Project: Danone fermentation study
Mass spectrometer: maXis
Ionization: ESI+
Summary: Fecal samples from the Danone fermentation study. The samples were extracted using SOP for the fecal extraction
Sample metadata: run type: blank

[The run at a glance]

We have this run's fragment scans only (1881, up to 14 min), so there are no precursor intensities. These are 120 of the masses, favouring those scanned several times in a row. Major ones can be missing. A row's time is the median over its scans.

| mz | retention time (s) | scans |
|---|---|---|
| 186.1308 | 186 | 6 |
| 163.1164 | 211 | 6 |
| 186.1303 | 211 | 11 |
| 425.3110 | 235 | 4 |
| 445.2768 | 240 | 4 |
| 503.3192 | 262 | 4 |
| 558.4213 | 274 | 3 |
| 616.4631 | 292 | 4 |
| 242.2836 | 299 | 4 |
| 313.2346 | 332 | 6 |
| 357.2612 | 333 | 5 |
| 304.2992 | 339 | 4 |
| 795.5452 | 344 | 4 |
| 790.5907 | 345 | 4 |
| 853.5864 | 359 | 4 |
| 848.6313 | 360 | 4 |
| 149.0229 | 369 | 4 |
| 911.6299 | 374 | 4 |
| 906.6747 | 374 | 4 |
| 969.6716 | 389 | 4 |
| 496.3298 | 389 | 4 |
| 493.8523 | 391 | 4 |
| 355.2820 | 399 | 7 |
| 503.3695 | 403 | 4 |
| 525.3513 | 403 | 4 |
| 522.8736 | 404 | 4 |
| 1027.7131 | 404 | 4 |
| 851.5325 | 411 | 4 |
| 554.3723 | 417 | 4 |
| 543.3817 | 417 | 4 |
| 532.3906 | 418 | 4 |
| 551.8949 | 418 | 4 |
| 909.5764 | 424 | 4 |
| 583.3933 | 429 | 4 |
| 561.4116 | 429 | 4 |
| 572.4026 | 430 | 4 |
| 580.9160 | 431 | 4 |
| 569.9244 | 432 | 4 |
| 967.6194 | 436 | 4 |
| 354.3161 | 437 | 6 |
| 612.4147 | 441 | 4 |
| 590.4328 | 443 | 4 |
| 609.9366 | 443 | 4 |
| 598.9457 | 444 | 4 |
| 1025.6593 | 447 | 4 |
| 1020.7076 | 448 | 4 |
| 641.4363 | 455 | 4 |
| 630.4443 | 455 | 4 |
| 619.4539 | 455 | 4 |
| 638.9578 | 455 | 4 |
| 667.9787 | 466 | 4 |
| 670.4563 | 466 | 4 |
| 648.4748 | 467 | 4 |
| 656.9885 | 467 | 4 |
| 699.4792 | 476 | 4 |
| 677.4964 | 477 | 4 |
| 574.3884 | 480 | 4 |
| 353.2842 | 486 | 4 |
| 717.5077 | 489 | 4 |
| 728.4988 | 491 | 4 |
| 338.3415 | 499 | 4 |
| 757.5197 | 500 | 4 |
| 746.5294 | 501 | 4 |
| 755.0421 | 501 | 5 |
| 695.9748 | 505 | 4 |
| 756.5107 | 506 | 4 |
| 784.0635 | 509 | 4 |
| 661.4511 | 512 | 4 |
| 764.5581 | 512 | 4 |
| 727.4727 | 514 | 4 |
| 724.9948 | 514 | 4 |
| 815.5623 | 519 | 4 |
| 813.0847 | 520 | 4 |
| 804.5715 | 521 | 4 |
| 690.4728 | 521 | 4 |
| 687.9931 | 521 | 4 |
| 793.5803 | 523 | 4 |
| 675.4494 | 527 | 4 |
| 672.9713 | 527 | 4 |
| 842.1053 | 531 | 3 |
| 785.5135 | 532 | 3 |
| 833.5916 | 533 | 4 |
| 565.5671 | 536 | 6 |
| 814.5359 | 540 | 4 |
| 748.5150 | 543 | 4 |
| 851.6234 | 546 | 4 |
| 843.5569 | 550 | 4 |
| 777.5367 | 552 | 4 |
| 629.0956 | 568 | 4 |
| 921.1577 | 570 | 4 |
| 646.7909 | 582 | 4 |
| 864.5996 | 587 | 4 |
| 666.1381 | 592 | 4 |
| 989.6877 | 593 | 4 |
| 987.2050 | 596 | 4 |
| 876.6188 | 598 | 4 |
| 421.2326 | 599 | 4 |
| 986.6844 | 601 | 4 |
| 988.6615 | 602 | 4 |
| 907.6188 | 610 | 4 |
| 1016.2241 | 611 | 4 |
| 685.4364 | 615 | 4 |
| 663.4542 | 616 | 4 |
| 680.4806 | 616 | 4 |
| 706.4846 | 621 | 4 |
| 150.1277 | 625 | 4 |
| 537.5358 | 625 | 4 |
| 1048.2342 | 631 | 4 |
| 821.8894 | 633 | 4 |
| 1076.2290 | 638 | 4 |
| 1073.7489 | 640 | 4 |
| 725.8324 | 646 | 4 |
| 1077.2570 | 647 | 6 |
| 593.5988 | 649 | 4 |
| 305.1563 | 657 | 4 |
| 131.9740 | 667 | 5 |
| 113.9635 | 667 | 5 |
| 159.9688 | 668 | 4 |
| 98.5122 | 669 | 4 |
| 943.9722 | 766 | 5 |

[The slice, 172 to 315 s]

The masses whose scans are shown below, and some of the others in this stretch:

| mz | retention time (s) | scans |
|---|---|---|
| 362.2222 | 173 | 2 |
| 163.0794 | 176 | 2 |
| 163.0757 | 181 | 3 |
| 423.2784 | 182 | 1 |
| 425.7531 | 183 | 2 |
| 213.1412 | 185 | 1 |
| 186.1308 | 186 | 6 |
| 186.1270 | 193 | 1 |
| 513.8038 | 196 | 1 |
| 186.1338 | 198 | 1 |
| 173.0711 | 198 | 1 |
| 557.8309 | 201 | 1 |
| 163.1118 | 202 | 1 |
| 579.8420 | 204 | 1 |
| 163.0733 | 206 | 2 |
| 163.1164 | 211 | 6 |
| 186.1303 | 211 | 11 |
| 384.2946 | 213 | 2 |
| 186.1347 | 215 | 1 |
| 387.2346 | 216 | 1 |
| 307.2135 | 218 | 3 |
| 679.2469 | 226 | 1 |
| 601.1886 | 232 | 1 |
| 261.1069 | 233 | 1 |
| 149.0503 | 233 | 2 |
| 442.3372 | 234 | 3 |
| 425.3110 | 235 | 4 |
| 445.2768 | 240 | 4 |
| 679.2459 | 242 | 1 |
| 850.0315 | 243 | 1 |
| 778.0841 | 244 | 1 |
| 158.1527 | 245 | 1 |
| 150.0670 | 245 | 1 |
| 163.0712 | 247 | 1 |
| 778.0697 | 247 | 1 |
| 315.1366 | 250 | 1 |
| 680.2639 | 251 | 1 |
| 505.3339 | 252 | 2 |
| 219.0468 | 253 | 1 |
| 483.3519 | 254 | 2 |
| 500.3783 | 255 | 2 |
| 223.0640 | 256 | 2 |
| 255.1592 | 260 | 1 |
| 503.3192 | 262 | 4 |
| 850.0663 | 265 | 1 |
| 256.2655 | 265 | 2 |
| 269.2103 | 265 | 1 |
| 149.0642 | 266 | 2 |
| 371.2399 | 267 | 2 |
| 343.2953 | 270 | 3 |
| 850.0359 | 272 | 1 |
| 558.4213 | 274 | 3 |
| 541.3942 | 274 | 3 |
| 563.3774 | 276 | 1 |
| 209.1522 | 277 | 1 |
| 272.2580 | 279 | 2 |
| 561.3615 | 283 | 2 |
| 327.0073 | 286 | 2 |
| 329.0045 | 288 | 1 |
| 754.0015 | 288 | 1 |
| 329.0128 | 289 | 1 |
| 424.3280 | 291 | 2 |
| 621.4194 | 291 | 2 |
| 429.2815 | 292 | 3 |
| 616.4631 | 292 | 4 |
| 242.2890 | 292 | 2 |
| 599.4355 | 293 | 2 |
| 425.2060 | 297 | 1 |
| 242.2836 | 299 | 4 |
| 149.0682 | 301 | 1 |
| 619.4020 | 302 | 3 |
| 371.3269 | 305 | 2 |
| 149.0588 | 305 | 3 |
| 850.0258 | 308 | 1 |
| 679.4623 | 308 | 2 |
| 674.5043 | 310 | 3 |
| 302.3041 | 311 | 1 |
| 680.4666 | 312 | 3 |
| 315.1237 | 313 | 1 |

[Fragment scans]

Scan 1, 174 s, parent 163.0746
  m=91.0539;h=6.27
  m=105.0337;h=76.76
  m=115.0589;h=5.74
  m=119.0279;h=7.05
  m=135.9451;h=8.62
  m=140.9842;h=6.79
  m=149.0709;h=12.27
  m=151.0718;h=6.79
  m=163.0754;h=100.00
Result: Tentative composition C10H11O2+. This scan alone may not settle the call.
Chance of each structure for C10H10O2 [M+H]+:
  Allyl benzoate, C=CCOC(=O)c1ccccc1: 0.30
  Benzoylacetone, CC(=O)CC(=O)c1ccccc1: 0.11
  other: 0.59
Fragment ions:
  163.0754 = C10H11O2+ precursor
  105.0337 = C7H5O+ (C3H6O lost)
  91.0539 = C7H7+ (C3H4O2 lost)

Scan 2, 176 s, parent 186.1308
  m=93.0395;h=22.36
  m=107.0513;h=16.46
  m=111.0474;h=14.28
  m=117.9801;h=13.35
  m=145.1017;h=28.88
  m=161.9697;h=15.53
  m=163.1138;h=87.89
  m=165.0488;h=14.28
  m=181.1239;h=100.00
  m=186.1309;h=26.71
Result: No confident match or formula.

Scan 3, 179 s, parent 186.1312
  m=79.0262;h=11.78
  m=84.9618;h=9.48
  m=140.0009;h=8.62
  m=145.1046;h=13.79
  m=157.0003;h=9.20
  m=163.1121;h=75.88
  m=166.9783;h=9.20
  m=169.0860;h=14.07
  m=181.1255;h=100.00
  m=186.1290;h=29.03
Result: No annotation.

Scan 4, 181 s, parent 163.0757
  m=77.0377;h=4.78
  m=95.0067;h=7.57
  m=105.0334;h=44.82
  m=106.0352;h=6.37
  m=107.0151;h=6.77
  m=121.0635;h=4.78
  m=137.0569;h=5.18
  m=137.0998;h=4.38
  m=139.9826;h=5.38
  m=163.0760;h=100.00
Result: Tentative composition C10H11O2+.
Chance of each structure for C10H10O2 [M+H]+:
  1-(7-methoxycyclohepta-1,3,4,6-tetraen-1-yl)ethanone, COC1=CC=C=CC=C1C(C)=O: 0.32
  Benzoylacetone, CC(=O)CC(=O)c1ccccc1: 0.08
  Allyl benzoate, C=CCOC(=O)c1ccccc1: 0.03
  other: 0.57
Fragment ions:
  163.0760 = C10H11O2+ precursor
  105.0334 = C7H5O+ (C3H6O lost)
  77.0377 = C6H5+ (C4H6O2 lost)

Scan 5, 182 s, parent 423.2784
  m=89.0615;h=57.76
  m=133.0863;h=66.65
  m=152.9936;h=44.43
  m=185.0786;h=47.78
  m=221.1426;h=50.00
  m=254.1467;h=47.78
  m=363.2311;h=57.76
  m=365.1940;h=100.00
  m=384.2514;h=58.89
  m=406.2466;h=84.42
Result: By mass alone: 133.0863 C6H13O3+. Possible markers: 133.0863 (polyethylene glycol unit).

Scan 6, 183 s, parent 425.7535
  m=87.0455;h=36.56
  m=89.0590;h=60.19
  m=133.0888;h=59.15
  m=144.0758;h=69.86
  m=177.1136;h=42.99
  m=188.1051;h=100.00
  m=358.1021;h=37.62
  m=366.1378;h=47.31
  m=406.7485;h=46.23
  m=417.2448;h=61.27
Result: By mass alone: 144.0758 C5H10N3O2+, 89.0590 C4H9O2+. Possible markers: 89.0590 (polyethylene glycol unit).

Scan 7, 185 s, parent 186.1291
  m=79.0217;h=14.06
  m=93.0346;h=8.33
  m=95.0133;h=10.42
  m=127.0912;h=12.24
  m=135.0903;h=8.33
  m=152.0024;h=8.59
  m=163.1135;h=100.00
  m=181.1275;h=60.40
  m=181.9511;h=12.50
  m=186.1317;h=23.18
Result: Unknown.

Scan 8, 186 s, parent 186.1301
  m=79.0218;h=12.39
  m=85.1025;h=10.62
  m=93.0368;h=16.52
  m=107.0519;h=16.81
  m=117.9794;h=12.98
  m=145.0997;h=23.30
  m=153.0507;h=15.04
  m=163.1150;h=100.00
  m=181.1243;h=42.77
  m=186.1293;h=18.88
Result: No confident match or formula.

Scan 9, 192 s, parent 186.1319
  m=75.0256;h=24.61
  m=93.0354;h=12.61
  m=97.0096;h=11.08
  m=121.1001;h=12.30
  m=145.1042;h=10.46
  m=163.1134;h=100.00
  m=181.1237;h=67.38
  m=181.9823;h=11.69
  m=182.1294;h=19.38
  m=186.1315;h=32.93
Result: Not annotated.

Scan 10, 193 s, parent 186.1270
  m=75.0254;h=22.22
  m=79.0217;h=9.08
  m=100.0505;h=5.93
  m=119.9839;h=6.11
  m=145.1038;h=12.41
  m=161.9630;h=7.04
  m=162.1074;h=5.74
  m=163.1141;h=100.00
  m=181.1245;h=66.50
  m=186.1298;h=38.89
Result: Tentative composition C13H16N+. Much of the strong signal is not assigned to this ion.

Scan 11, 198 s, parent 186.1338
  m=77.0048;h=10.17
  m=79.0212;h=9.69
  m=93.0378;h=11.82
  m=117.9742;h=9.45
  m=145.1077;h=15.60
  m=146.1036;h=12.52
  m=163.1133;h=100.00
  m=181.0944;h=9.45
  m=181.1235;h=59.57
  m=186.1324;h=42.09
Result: By mass alone: 145.1077 C5H13N4O+.

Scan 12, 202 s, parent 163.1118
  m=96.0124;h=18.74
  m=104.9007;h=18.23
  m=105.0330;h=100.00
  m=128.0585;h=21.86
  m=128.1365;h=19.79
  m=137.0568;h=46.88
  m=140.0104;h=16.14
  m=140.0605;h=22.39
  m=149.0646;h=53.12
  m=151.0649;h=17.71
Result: Tentative composition C11H15O+.

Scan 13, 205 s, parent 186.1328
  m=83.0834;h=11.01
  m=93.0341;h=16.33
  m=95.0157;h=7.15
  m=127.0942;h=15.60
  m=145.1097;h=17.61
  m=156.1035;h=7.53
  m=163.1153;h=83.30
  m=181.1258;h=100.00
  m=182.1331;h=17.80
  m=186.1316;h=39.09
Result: No confident match or formula.

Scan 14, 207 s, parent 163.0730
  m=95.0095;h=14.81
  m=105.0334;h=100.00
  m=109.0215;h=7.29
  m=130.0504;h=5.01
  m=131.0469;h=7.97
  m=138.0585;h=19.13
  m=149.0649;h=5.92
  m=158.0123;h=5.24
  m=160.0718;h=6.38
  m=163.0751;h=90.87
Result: Losses from the precursor: C5H8 to 95.0095. By mass alone: 130.0504 C5H8NO3+.

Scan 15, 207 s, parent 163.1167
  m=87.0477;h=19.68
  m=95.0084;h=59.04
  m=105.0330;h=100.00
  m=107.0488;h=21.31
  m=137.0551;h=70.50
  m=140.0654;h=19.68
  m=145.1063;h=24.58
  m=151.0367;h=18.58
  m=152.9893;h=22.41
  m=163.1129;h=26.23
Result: Losses from the precursor: H2O to 145.1063.

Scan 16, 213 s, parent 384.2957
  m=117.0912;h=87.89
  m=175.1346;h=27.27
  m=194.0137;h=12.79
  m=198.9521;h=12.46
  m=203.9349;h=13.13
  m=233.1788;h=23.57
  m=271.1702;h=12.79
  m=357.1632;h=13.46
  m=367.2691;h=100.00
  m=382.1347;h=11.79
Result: Tentative composition C18H42NO7+.
Chance of each structure for C18H38O7 [M+NH4]+:
  OCCCOCCCOCCCOCCCOCCCOCCCO: 0.20
  other: 0.80
Fragment ions:
  367.2691 = C18H39O7+ (NH3 lost)
  175.1346 = C12H17N+•
  117.0912 = C6H13O2+

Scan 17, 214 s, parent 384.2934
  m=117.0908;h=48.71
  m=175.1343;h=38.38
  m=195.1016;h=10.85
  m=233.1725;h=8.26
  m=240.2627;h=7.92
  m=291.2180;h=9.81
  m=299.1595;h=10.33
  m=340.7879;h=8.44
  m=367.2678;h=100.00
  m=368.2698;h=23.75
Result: Ranked ion formulas (unconfirmed): C22H42NO2S+ 0.19. Losses from the precursor: NH3 to 367.2678.

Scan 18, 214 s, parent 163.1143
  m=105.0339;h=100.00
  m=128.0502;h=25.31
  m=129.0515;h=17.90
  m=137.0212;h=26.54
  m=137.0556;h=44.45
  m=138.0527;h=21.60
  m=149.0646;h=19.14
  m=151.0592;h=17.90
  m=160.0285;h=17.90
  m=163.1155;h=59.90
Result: Unknown.

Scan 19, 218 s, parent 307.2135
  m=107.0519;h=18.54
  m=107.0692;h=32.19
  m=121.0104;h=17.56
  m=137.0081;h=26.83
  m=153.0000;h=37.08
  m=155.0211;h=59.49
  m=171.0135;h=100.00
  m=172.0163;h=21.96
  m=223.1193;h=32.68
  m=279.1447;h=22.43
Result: By mass alone: 107.0692 C4H11O3+.

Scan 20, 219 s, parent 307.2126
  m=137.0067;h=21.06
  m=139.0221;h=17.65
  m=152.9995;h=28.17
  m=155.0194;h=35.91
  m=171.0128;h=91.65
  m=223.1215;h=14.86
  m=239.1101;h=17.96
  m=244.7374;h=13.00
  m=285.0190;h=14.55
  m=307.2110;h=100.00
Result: No annotation.

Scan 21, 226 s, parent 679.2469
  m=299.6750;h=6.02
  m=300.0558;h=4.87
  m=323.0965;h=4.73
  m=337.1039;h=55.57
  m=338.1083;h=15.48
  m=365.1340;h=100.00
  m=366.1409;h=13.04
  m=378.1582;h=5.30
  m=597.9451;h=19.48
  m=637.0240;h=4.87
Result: Tentative composition C35H35N8O5S+. This scan alone may not settle the call.
Chance of each structure for C35H34N8O5S [M+H]+:
  [C-]#[N+]C(=Cc1cc2c(s1)-c1ccc(N(C)CCOC(=O)NCc3ccc(COc4nc(N)nc5nc[nH]c45)cc3)cc1C2(C)C)C(=O)OC: 0.19
  COC(=O)C(C#N)=Cc1cc2c(s1)-c1ccc(N(C)CCOC(=O)NCc3ccc(COc4nc(N)nc5nc[nH]c45)cc3)cc1C2(C)C: 0.11
  other: 0.70
Fragment ions:
  323.0965 = C17H15N4OS+

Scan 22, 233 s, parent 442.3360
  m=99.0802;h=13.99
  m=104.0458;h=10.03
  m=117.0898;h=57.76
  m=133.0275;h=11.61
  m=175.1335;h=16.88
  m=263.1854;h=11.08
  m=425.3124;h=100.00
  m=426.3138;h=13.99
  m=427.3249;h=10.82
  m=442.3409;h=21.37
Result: C21H48NO8+; most likely C21H44O8 as [M+NH4]+. No structure assigned. This scan alone may not settle the call.
Chance of each structure for C21H44O8 [M+NH4]+:
  PPG (7), CC(O)COC(C)COC(C)COC(C)COC(C)COC(C)COC(C)CO: 0.17
  OCCCOCCCOCCCOCCCOCCCOCCCOCCCO: 0.07
  CC(O)COCC(C)OCC(C)OCC(C)OCC(C)OCC(C)OCC(C)O: 0.03
  other: 0.73
Fragment ions:
  442.3409 = C21H48NO8+ precursor
  425.3124 = C21H45O8+ (NH3 lost)
  175.1335 = C9H19O3+
  133.0275 = C8H5O2+
  99.0802 = C6H11O+

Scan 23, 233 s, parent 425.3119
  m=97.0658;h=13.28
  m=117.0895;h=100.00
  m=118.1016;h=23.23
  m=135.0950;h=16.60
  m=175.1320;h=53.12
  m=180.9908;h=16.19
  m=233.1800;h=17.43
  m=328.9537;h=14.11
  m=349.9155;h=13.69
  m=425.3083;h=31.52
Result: Appears at about the same time as scan 22, and the two masses fit one molecule, C21H44O8, as [M+NH4]+ there and [M+H]+ here. That would make the ion C21H45O8+.

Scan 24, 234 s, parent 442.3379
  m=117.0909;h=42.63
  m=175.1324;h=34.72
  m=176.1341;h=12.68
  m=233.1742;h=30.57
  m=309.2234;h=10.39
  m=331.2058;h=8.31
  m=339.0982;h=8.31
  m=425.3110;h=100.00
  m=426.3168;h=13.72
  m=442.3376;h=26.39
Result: Tentative composition C21H48NO8+. Another ion of the same compound would help confirm this.
Fragment ions:
  442.3376 = C21H48NO8+ precursor
  425.3110 = C21H45O8+ (NH3 lost)
  233.1742 = C12H25O4+
  175.1324 = C9H19O3+
  117.0909 = C6H13O2+

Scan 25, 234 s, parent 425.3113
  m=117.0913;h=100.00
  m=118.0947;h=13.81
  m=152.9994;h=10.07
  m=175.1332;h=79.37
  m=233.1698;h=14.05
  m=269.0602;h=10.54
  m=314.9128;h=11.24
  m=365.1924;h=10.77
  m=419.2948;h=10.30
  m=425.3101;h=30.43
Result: Comes out with scan 22, and the two masses fit one molecule, C21H44O8, as [M+NH4]+ there and [M+H]+ here. Likely PPG (7), CC(O)COC(C)COC(C)COC(C)COC(C)COC(C)COC(C)CO (C21H44O8, [M+H]+). Class: Organooxygen compounds.
Chance of each structure for C21H44O8 [M+H]+:
  PPG (7), CC(O)COC(C)COC(C)COC(C)COC(C)COC(C)COC(C)CO: 0.84
  other: 0.16
Fragment ions:
  425.3101 = C21H45O8+ precursor
  175.1332 = C9H19O3+
  117.0913 = C6H13O2+

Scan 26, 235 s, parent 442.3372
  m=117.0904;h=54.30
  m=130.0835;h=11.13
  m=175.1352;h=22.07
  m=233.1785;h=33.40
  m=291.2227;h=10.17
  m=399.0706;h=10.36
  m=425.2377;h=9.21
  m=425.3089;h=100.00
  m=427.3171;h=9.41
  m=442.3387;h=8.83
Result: Elutes with scan 25, and together they fit one molecule, C21H44O8, as [M+H]+ there and [M+NH4]+ here. The ion is then C21H48NO8+.
Fragment ions:
  442.3387 = C21H48NO8+ precursor
  425.3089 = C21H45O8+ (NH3 lost)
  233.1785 = C15H23NO+•
  175.1352 = C12H17N+•
  117.0904 = C6H13O2+

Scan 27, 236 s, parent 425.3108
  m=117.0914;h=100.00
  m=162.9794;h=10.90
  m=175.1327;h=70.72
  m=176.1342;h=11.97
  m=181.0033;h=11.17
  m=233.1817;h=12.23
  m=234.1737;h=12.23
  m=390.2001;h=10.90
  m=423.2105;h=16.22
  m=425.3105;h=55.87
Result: Appears at about the same time as scan 22, and together they fit one molecule, C21H44O8, as [M+NH4]+ there and [M+H]+ here. Likely PPG (7), CC(O)COC(C)COC(C)COC(C)COC(C)COC(C)COC(C)CO (C21H44O8, [M+H]+).
Chance of each structure for C21H44O8 [M+H]+:
  PPG (7), CC(O)COC(C)COC(C)COC(C)COC(C)COC(C)COC(C)CO: 0.85
  other: 0.15
Fragment ions:
  425.3105 = C21H45O8+ precursor
  175.1327 = C9H19O3+
  117.0914 = C6H13O2+

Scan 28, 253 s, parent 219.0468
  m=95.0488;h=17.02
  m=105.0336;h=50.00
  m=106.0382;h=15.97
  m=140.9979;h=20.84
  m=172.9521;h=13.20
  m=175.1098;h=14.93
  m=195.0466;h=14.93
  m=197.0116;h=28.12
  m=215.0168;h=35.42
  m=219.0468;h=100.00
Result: [M+H]+ of C12H10O2S; best candidate, uncertain: Diphenylsulfone, O=S(=O)(c1ccccc1)c1ccccc1.

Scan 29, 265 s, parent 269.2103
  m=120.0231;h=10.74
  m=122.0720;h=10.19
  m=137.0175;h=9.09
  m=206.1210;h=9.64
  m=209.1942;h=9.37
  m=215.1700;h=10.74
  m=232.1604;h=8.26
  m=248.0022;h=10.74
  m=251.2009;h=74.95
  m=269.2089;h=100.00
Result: Tentative composition C16H29O3+.

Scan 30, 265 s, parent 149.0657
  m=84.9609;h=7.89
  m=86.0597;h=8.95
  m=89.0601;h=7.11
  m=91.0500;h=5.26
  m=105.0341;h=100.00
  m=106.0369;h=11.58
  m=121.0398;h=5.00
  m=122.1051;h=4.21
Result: No annotation.

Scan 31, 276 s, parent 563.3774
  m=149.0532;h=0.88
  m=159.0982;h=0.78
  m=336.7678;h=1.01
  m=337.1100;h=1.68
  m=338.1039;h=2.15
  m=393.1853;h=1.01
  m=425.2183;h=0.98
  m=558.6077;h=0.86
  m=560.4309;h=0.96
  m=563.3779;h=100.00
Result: Ion formula C27H56NaO10+; adduct and structure open. Another ion of the same compound would help confirm this.

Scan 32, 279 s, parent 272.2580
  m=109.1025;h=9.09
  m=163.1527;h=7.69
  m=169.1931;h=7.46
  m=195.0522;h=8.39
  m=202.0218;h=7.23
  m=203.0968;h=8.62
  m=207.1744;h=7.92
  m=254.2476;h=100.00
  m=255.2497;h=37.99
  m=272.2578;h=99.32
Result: Ion formula C16H34NO2+; adduct and structure open.
Fragment ions:
  272.2578 = C16H34NO2+ precursor
  254.2476 = C16H32NO+ (H2O lost)

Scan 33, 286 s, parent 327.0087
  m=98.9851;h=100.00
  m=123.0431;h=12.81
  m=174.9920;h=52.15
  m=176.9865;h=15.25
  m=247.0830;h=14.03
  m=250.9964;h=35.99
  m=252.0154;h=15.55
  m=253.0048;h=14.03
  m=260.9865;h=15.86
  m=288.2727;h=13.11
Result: Ion formula C9H19Cl3O4P+; adduct and structure open.

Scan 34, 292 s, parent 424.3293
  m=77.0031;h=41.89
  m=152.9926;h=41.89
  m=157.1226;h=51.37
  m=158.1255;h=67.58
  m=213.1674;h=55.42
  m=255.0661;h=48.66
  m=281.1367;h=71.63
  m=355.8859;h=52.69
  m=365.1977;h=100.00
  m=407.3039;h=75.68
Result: Losses from the precursor: NH3 to 407.3039. By mass alone: 157.1226 C9H17O2+.

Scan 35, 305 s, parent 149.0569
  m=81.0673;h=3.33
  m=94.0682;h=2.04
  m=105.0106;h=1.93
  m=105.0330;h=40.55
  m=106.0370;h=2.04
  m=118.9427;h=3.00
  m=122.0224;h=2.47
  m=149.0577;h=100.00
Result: Tentative composition C7H10NaO2+. May be an in-source fragment.

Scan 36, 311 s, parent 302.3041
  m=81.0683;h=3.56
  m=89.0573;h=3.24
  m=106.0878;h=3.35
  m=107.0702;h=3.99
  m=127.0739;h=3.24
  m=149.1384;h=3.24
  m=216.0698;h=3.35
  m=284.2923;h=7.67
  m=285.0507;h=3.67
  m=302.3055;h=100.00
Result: Tentative composition C18H40NO2+. This scan alone may not settle the call.

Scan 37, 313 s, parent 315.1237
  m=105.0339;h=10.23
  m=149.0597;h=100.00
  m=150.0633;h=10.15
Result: Likely Diethylene glycol dibenzoate, O=C(OCCOCCOC(=O)c1ccccc1)c1ccccc1 (C18H18O5, [M+H]+). This scan alone may not settle the call.
Chance of each structure for C18H18O5 [M+H]+:
  Diethylene glycol dibenzoate, O=C(OCCOCCOC(=O)c1ccccc1)c1ccccc1: 0.80
  other: 0.20
Fragment ions:
  149.0597 = C9H9O2+ (C9H10O3 lost)
  105.0339 = C7H5O+ benzoyl

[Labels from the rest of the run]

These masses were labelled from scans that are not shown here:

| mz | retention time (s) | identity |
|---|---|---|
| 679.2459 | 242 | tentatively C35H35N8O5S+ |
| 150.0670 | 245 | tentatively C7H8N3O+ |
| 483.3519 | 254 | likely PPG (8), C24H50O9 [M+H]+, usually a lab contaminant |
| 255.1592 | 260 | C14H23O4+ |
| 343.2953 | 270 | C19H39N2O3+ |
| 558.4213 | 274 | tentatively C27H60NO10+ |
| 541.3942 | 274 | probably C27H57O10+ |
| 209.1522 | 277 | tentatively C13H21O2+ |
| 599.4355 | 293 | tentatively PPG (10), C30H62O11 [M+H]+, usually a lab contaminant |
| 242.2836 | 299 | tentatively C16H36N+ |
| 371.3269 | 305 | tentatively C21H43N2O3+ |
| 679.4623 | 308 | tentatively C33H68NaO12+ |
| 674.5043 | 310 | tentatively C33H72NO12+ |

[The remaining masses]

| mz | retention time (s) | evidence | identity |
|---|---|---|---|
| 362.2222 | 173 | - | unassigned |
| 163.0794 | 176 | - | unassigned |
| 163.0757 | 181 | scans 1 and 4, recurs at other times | tentatively C10H11O2+ (perhaps background, or a peak's tail) |
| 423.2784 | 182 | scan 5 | unassigned |
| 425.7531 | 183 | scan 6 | unassigned |
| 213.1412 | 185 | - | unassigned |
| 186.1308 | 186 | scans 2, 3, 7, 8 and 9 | unassigned |
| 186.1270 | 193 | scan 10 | tentatively C13H16N+ (the spectrum may be mixed) |
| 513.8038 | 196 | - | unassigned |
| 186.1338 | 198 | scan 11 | unassigned |
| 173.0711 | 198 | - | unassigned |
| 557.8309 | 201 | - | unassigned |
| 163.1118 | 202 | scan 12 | tentatively C11H15O+ |
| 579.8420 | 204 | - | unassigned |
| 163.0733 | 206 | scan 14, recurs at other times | unassigned (perhaps background, or a peak's tail) |
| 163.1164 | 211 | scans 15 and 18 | unassigned |
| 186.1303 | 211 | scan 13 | unassigned |
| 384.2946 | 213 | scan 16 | tentatively C18H42NO7+ |
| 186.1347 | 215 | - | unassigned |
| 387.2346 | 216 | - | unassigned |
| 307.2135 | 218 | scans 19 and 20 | unassigned |
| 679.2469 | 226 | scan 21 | tentatively C35H35N8O5S+ |
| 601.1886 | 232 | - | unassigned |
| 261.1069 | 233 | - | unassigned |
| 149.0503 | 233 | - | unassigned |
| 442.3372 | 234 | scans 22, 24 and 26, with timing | probably [M+NH4]+ of the molecule that gives 425.3110 (likely PPG (7)), usually a lab contaminant |
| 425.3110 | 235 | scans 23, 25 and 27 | likely PPG (7), C21H44O8 [M+H]+, usually a lab contaminant |
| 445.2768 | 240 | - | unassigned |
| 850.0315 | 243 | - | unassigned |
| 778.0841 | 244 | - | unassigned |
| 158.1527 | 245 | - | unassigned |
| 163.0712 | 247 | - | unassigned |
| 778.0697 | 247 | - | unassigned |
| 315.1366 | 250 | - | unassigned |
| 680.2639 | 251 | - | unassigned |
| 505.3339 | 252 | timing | probably [M+Na]+ of the molecule that gives 483.3519 (likely PPG (8)), usually a lab contaminant |
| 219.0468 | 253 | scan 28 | tentatively Diphenylsulfone, C12H10O2S [M+H]+, usually a lab contaminant |
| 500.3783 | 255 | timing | probably [M+NH4]+ of the molecule that gives 483.3519 (likely PPG (8)), usually a lab contaminant |
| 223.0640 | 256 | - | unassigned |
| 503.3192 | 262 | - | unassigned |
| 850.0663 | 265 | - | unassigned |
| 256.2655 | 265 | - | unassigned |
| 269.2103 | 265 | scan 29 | tentatively C16H29O3+ |
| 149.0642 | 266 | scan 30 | unassigned |
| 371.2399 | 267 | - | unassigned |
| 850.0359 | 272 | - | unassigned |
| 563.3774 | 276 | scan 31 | probably C27H56NaO10+ |
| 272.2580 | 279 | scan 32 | C16H34NO2+ |
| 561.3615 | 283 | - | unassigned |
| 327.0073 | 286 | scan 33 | probably C9H19Cl3O4P+ |
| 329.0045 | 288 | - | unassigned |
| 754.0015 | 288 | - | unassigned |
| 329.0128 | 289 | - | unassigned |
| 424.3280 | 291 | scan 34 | unassigned |
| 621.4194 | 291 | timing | probably [M+Na]+ of the molecule that gives 599.4355 (tentatively PPG (10)), usually a lab contaminant |
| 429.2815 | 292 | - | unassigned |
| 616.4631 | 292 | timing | probably [M+NH4]+ of the molecule that gives 599.4355 (tentatively PPG (10)), usually a lab contaminant |
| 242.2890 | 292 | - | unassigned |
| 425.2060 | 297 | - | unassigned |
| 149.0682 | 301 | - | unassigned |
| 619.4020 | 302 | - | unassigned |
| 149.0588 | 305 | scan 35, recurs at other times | tentatively C7H10NaO2+ (perhaps background, or a peak's tail) |
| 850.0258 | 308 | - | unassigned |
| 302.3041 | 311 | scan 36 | tentatively C18H40NO2+ |
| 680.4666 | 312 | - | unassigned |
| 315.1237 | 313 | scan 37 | likely Diethylene glycol dibenzoate, C18H18O5 [M+H]+, usually a lab contaminant |

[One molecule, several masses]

- At 235 s, 2 masses probably come from one molecule, likely PPG (7) (C21H44O8), usually a lab contaminant: 425.3110 [M+H]+ and 442.3372 [M+NH4]+.
- At 254 s, 3 masses probably come from one molecule, likely PPG (8) (C24H50O9), usually a lab contaminant: 483.3519 [M+H]+, 505.3339 [M+Na]+ and 500.3783 [M+NH4]+.
- At 293 s, 3 masses probably come from one molecule, tentatively PPG (10) (C30H62O11), usually a lab contaminant: 599.4355 [M+H]+, 621.4194 [M+Na]+ and 616.4631 [M+NH4]+.